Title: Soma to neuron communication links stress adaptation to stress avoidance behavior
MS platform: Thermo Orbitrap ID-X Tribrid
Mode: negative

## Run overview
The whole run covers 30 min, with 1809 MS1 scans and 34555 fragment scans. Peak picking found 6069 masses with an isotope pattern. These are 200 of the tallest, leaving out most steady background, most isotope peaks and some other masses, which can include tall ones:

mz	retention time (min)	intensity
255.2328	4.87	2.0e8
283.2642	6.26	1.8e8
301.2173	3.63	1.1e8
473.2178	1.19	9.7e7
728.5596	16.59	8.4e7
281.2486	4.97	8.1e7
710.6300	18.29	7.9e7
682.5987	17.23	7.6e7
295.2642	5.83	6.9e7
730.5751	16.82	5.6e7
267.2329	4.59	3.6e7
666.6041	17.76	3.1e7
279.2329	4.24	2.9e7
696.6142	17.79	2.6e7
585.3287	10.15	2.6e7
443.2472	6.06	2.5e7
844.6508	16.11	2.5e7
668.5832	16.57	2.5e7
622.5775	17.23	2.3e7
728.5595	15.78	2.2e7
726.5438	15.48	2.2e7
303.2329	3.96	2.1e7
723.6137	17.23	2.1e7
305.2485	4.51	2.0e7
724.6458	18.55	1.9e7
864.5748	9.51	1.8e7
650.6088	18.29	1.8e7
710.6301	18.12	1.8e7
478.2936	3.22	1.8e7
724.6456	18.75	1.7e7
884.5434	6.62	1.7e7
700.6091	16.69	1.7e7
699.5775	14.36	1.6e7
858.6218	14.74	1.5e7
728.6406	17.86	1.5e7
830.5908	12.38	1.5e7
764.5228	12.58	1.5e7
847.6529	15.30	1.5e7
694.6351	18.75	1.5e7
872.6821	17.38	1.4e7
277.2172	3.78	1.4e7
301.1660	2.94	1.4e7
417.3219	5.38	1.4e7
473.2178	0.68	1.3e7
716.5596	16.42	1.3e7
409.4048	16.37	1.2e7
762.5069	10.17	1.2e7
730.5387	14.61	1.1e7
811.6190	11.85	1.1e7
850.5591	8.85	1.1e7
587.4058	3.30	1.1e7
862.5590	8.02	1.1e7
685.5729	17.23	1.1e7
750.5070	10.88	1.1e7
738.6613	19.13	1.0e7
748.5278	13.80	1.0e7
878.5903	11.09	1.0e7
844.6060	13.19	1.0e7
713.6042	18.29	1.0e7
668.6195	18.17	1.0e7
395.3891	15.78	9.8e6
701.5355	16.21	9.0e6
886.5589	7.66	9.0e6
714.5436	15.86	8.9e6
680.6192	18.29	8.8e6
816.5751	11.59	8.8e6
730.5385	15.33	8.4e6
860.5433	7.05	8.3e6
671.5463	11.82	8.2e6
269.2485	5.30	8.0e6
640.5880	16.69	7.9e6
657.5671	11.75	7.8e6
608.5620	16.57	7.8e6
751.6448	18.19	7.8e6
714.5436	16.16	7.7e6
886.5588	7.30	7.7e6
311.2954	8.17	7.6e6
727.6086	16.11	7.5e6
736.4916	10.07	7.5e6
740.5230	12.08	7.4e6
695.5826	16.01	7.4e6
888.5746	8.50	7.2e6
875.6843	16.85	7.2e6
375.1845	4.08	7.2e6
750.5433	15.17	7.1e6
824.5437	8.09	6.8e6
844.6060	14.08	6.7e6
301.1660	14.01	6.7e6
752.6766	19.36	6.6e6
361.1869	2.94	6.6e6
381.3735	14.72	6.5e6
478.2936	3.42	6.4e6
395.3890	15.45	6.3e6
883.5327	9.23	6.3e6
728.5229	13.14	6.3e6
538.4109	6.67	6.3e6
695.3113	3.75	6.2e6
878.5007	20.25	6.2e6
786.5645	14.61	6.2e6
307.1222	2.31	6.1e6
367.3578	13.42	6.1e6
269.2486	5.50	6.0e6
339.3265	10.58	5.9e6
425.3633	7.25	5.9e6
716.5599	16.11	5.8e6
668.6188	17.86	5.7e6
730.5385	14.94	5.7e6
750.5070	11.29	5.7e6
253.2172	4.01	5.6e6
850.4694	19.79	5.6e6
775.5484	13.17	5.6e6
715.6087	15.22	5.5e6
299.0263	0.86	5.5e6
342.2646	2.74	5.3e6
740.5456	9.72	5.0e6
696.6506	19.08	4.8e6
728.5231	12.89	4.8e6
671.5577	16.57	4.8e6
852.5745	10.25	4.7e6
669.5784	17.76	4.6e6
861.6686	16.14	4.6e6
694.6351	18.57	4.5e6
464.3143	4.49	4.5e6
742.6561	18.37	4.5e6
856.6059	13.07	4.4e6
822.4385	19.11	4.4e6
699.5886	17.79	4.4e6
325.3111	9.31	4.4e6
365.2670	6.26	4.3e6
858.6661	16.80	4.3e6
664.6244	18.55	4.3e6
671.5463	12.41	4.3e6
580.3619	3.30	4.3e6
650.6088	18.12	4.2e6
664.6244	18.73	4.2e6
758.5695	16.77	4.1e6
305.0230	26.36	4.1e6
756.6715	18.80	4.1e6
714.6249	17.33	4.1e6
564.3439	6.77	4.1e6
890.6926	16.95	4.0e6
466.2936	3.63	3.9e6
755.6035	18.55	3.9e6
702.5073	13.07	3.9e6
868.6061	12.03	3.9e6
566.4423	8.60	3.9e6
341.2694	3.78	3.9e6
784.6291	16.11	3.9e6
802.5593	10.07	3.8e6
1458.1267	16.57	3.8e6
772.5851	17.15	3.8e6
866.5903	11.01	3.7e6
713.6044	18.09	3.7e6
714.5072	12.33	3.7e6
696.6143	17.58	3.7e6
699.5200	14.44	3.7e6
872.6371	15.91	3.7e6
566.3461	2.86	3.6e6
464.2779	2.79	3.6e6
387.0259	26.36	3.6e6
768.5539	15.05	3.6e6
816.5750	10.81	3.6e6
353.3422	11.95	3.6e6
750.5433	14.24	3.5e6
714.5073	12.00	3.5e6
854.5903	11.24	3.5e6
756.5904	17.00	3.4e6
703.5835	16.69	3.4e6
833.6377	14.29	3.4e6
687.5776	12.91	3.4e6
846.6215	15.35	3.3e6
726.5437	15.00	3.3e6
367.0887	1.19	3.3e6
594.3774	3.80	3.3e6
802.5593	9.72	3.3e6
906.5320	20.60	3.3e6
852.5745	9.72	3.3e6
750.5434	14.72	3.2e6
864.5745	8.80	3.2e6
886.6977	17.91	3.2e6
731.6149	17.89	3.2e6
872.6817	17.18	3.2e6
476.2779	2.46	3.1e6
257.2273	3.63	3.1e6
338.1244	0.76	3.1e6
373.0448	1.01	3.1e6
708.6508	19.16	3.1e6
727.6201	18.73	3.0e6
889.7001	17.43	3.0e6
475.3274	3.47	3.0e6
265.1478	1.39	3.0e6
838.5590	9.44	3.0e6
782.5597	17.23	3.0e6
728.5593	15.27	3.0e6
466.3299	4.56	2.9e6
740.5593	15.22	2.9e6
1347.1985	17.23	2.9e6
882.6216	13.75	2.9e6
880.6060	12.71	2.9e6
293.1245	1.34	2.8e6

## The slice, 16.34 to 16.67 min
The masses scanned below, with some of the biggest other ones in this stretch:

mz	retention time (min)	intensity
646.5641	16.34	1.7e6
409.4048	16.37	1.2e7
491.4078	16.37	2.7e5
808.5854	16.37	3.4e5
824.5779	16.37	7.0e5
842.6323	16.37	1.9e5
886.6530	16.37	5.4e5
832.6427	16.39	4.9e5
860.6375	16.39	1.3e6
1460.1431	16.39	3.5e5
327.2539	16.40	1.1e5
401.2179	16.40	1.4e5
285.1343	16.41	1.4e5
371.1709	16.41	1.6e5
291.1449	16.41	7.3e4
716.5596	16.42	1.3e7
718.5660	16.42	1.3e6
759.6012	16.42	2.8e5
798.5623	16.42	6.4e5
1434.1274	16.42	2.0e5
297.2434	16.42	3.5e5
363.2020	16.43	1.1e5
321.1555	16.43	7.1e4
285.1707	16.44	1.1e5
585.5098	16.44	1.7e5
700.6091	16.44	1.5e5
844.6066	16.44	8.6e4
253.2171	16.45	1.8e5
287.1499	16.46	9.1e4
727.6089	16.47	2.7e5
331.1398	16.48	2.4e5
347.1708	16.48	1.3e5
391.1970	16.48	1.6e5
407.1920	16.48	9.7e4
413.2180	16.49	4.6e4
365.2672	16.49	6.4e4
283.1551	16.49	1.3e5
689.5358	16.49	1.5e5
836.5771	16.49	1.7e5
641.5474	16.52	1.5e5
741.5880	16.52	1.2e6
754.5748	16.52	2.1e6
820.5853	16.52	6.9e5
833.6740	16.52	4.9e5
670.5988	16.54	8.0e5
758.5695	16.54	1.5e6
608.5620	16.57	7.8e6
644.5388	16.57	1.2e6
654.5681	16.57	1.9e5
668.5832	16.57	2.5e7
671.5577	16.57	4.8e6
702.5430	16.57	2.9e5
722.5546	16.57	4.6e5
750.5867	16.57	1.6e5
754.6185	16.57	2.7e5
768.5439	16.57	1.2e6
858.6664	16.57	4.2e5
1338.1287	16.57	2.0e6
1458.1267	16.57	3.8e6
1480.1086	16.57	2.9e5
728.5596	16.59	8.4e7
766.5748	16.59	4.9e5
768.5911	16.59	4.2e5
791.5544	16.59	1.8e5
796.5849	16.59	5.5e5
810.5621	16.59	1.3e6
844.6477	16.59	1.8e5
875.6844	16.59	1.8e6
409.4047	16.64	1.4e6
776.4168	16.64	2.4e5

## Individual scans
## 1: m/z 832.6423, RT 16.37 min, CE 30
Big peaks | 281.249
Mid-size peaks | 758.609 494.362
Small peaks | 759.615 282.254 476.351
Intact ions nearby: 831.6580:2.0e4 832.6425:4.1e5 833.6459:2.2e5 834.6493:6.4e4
Peaks explained: 758.609 C43H85NO7P-, 281.249 C18H33O2-. Ion C46H91NO9P-, likely [M+CH3COO]- of C44H88NO7P; structure open. Estimated probability 0.96. Likely class: Glycerophospholipids.

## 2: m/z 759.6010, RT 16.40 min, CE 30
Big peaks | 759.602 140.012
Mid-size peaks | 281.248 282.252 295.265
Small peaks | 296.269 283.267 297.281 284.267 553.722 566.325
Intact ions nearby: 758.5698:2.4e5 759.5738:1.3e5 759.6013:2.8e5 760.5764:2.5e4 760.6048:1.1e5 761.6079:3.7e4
Fragments: 297.281 C19H37O2-, 295.265 C19H35O2-, 281.248 C18H33O2-, 140.012 C2H7NO4P-. Tentatively the lipid PE-Cer 40:1;O3 (C42H85N2O7P, [M-H]-). Estimated probability 0.69.

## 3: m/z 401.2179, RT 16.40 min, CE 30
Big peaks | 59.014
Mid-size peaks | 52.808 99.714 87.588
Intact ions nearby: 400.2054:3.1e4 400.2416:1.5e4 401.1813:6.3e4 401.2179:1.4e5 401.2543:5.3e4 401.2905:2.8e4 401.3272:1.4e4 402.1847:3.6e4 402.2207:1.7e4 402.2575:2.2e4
Ion formula C20H33O8-; adduct and structure open. A better scan would help confirm this. Estimated probability 0.98. The spectrum may be mixed.

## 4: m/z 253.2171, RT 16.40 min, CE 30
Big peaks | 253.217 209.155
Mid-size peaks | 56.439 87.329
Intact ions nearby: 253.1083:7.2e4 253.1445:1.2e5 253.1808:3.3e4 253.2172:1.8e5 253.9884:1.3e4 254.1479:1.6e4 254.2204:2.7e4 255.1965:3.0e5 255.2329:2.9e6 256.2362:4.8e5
Ion C16H29O2-, likely [M-H]- of C16H30O2; structure open. A better scan would help confirm this. Estimated probability 0.75. The spectrum may be mixed.

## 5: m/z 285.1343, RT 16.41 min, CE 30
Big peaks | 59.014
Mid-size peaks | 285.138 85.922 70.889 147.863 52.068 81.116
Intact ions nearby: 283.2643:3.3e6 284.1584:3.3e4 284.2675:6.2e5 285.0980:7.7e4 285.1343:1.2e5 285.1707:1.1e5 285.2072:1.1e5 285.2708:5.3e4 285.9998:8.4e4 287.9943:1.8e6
Ion formula C14H21O6-; adduct and structure open. A better scan would help confirm this. The spectrum may be mixed.

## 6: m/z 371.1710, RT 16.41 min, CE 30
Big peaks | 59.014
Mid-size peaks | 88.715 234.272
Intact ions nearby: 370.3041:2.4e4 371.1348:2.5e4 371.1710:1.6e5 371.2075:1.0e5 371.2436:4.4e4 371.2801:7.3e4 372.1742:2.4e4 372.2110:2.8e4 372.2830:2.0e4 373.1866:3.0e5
Ion formula C18H27O8-; adduct and structure open. A better scan would help confirm this. Estimated probability 0.97. The spectrum may be mixed.

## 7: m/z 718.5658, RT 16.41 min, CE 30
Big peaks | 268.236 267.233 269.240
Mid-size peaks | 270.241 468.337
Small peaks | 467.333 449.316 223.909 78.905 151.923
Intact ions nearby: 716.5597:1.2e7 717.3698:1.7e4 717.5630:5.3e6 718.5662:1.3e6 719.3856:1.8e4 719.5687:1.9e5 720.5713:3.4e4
Best ion formula, uncertain: C40H79NO7P-. The selected precursor is its M+2 isotope peak. Estimated probability 0.86.

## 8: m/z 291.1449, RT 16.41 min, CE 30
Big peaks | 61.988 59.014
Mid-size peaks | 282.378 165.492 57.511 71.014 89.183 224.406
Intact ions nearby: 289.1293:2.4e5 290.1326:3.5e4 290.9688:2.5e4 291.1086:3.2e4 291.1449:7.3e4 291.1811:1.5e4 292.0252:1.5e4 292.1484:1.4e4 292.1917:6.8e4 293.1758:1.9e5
Best ion formula, uncertain: C13H23O7-. This ion alone may not settle the call. Some main peaks are unassigned, so the spectrum may be mixed.

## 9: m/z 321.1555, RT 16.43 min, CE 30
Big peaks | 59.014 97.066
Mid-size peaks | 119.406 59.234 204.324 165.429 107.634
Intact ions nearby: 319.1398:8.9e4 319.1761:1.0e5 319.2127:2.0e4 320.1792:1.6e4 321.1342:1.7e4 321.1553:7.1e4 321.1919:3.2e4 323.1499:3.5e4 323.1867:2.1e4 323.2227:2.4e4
Best ion formula, uncertain: C14H25O8-. A better scan would help confirm this. Estimated probability 0.86.

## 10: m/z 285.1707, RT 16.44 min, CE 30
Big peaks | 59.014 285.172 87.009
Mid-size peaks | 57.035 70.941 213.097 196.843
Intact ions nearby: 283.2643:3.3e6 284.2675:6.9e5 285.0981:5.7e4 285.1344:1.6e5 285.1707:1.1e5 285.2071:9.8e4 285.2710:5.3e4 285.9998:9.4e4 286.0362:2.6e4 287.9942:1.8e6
Fragment formulas: 87.009 C3H3O3-, 59.014 C2H3O2-. Best ion formula, uncertain: C15H25O5-. Estimated probability 0.58. The spectrum may be mixed.

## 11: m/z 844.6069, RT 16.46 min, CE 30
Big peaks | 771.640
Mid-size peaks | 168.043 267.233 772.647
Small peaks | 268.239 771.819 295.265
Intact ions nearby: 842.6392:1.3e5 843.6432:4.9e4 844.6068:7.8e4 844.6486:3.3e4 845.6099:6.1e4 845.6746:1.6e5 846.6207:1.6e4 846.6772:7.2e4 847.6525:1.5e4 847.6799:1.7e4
Best ion formula, uncertain: C46H87NO10P-. A better scan would help confirm this.

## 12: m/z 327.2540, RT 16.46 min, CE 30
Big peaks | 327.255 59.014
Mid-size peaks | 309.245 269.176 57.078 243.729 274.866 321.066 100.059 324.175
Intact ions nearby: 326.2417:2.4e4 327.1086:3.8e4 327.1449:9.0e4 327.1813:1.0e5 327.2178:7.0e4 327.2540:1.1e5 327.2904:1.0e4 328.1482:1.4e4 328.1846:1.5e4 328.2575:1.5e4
Losses from the precursor: H2O to 309.245. Peaks explained: 269.176 C15H25O4-, 59.014 C2H3O2-. Best ion formula, uncertain: C19H35O4-. The spectrum may be mixed.

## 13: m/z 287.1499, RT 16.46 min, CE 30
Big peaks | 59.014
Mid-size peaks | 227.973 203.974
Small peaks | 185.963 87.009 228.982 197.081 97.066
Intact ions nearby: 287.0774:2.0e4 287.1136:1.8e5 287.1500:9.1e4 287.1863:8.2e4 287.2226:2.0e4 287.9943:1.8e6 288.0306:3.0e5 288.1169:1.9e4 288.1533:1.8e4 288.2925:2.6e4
Best ion formula, uncertain: C14H23O6-. Estimated probability 0.57. The spectrum may be mixed.

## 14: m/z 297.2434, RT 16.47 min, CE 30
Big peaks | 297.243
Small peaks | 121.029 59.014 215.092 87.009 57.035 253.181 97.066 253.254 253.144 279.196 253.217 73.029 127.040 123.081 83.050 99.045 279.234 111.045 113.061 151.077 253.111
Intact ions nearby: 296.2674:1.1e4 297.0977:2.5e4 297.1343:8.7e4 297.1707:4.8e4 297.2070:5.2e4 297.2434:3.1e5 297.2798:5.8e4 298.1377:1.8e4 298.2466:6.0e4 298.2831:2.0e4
Losses from the precursor: CO2 to 253.254. Assigned ions: 87.009 C3H3O3-, 59.014 C2H3O2-. Ion formula C18H33O3-; adduct and structure open. Estimated probability 0.99. The spectrum may be mixed.

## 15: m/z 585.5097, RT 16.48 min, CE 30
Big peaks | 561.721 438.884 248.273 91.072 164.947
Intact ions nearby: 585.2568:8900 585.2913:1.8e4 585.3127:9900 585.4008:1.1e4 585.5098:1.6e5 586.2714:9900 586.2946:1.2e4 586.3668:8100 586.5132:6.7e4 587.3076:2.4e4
Reads as inorganic or metal-containing ion. Estimated probability 0.65.

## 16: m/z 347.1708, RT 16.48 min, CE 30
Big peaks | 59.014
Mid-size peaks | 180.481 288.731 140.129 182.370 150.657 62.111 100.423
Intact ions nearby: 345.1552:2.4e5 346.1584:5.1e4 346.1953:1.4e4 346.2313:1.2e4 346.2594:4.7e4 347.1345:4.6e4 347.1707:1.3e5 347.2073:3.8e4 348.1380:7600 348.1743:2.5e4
Ion formula C16H27O8-; adduct and structure open. Some main peaks are unassigned, so the spectrum may be mixed.

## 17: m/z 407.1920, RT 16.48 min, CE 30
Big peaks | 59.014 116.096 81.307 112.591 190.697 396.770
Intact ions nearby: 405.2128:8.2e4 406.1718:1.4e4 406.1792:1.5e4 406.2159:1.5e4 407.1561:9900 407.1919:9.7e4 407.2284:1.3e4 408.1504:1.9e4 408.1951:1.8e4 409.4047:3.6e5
Best ion formula, uncertain: C18H31O10-. Some main peaks are unassigned, so the spectrum may be mixed.

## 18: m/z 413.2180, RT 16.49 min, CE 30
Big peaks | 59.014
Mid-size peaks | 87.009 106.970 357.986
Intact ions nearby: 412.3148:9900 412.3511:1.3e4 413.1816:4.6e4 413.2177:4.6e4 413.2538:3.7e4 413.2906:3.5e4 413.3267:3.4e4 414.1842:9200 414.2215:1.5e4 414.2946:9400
Best ion formula, uncertain: C21H33O8-. A better scan would help confirm this. Estimated probability 0.88. The spectrum may be mixed.

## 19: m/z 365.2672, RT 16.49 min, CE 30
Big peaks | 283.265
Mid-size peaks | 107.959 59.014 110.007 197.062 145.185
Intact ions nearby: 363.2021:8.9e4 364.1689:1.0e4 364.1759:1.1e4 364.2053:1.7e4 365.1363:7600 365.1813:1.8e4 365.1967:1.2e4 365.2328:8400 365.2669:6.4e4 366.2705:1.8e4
Ranked ion formulas (unconfirmed): C20H36F3O2- 0.11. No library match.

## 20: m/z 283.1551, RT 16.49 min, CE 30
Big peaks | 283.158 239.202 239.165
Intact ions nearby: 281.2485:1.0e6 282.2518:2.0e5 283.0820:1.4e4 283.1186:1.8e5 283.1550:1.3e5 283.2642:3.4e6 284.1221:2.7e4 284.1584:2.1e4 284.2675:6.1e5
Losses from the precursor: CO2 to 239.165. Ion formula C15H23O5-; adduct and structure open. A better scan would help confirm this. The spectrum may be mixed.

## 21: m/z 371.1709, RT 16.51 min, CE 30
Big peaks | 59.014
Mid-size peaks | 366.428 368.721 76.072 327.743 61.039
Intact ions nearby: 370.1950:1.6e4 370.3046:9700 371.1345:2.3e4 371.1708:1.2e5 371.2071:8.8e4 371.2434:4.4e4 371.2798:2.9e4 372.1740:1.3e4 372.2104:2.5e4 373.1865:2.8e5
Best ion formula, uncertain: C18H27O8-. A better scan would help confirm this. Some main peaks are unassigned, so the spectrum may be mixed. The spectrum may be mixed.

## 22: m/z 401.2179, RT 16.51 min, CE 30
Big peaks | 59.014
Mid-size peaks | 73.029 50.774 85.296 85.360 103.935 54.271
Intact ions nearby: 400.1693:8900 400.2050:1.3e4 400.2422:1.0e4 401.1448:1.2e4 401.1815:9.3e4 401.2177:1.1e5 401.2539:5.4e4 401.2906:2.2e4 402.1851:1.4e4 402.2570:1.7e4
Fragment formulas: 73.029 C3H5O2-, 59.014 C2H3O2-. Ion formula C20H33O8-; adduct and structure open. Estimated probability 0.95. The spectrum may be mixed.

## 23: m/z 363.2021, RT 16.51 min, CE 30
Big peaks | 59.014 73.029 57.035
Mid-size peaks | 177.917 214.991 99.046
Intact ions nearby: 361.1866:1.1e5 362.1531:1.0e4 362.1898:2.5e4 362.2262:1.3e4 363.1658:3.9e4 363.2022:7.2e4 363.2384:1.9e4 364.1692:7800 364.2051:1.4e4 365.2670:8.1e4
Assigned ions: 99.046 C5H7O2-, 73.029 C3H5O2-, 59.014 C2H3O2-, 57.035 C3H5O-. Ion formula C17H31O8-; adduct and structure open. Estimated probability 0.98.

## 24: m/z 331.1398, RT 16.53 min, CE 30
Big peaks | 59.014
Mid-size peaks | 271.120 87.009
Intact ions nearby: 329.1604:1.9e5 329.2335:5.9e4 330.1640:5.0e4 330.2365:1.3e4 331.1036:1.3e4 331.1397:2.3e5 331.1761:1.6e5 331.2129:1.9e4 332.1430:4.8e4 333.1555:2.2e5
Assigned ions: 87.009 C3H3O3-, 59.014 C2H3O2-. Ion formula C15H23O8-; adduct and structure open. Estimated probability 0.99.

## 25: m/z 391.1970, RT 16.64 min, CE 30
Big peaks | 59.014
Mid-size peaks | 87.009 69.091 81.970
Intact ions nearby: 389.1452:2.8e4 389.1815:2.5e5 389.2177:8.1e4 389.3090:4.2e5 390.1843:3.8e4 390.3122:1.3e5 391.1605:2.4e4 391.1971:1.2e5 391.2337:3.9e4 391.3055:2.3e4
Ion formula C18H31O9-; adduct and structure open. A better scan would help confirm this. Estimated probability 0.92.

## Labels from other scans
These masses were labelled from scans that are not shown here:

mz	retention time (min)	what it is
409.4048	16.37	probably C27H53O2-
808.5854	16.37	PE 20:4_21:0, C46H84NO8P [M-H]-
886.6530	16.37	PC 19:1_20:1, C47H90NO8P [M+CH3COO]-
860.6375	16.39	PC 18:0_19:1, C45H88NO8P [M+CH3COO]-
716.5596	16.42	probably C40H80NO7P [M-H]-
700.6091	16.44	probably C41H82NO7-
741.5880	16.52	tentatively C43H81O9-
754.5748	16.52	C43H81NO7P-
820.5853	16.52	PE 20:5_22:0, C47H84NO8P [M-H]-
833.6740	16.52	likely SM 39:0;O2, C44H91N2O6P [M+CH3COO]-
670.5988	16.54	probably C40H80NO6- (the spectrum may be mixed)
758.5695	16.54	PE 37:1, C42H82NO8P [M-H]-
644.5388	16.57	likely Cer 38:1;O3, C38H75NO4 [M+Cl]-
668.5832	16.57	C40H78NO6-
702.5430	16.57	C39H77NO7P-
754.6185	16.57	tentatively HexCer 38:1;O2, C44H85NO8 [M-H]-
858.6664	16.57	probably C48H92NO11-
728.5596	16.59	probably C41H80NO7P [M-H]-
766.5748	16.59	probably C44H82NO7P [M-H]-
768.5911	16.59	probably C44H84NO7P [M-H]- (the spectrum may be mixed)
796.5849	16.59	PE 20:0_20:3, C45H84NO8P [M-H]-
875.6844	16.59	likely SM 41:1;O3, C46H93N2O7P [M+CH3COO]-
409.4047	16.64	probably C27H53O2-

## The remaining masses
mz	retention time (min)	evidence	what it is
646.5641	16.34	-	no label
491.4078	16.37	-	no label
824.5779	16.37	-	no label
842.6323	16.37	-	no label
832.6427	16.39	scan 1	probably C44H88NO7P [M+CH3COO]-
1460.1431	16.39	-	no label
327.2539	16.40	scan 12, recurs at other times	tentatively C19H35O4- (the spectrum may be mixed) (perhaps background, or a peak's tail)
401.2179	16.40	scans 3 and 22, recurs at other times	probably C20H33O8- (the spectrum may be mixed) (perhaps background, or a peak's tail)
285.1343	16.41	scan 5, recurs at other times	probably C14H21O6- (the spectrum may be mixed) (perhaps background, or a peak's tail)
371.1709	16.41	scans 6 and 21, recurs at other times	probably C18H27O8- (the spectrum may be mixed) (perhaps background, or a peak's tail)
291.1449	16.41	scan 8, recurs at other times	tentatively C13H23O7- (the spectrum may be mixed) (perhaps background, or a peak's tail)
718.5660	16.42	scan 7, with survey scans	probably an isotope peak of 716.5596
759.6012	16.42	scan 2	tentatively PE-Cer 40:1;O3, C42H85N2O7P [M-H]-
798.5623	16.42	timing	probably [M-H+CH3COONa]- of the molecule that gives 716.5596 (C40H80NO7P)
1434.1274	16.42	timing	probably [2M-H]- of the molecule that gives 716.5596 (C40H80NO7P)
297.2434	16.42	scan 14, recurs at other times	C18H33O3- (the spectrum may be mixed) (perhaps background, or a peak's tail)
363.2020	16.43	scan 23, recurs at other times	C17H31O8- (perhaps background, or a peak's tail)
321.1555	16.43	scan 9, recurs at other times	tentatively C14H25O8- (perhaps background, or a peak's tail)
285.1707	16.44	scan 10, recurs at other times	tentatively C15H25O5- (the spectrum may be mixed) (perhaps background, or a peak's tail)
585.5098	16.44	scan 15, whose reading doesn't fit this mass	no label
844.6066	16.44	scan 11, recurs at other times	tentatively C46H87NO10P- (perhaps background, or a peak's tail)
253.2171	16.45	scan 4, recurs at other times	probably C16H30O2 [M-H]- (the spectrum may be mixed) (perhaps background, or a peak's tail)
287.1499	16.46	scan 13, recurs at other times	tentatively C14H23O6- (the spectrum may be mixed) (perhaps background, or a peak's tail)
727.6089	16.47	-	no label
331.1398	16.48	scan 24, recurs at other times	C15H23O8- (perhaps background, or a peak's tail)
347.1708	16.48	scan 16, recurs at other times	probably C16H27O8- (the spectrum may be mixed) (perhaps background, or a peak's tail)
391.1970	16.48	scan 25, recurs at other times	probably C18H31O9- (perhaps background, or a peak's tail)
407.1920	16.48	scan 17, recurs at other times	tentatively C18H31O10- (the spectrum may be mixed) (perhaps background, or a peak's tail)
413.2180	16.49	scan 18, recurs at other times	tentatively C21H33O8- (the spectrum may be mixed) (perhaps background, or a peak's tail)
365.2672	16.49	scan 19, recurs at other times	no label (perhaps background, or a peak's tail)
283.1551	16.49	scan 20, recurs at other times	probably C15H23O5- (the spectrum may be mixed) (perhaps background, or a peak's tail)
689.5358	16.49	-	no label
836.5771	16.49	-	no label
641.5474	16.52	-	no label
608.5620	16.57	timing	probably [M-H]- of the molecule that gives 644.5388 (likely Cer 38:1;O3)
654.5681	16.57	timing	probably [M+HCOO]- of the molecule that gives 644.5388 (likely Cer 38:1;O3)
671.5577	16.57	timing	probably [M+NO3]- of the molecule that gives 644.5388 (likely Cer 38:1;O3)
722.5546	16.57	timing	probably [M+CF3COO]- of the molecule that gives 644.5388 (likely Cer 38:1;O3)
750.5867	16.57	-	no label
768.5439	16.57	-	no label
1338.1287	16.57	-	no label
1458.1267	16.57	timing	probably [2M-H]- of the molecule that gives 728.5596 (C41H80NO7P)
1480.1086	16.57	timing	probably [2M+Na-2H]- of the molecule that gives 728.5596 (C41H80NO7P)
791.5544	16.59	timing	probably [M+NO3]- of the molecule that gives 728.5596 (C41H80NO7P)
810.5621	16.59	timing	probably [M-H+CH3COONa]- of the molecule that gives 728.5596 (C41H80NO7P)
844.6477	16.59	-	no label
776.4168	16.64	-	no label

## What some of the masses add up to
- At 16.42 min, 3 masses probably come from one molecule, C40H80NO7P: 716.5596 [M-H]-, 798.5623 [M-H+CH3COONa]- and 1434.1274 [2M-H]-.
- At 16.57 min, 5 masses probably come from one molecule, likely Cer 38:1;O3 (C38H75NO4): 644.5388 [M+Cl]-, 608.5620 [M-H]-, 654.5681 [M+HCOO]-, 671.5577 [M+NO3]- and 722.5546 [M+CF3COO]-.
- At 16.59 min, 5 masses probably come from one molecule, C41H80NO7P: 728.5596 [M-H]-, 791.5544 [M+NO3]-, 810.5621 [M-H+CH3COONa]-, 1458.1267 [2M-H]- and 1480.1086 [2M+Na-2H]-.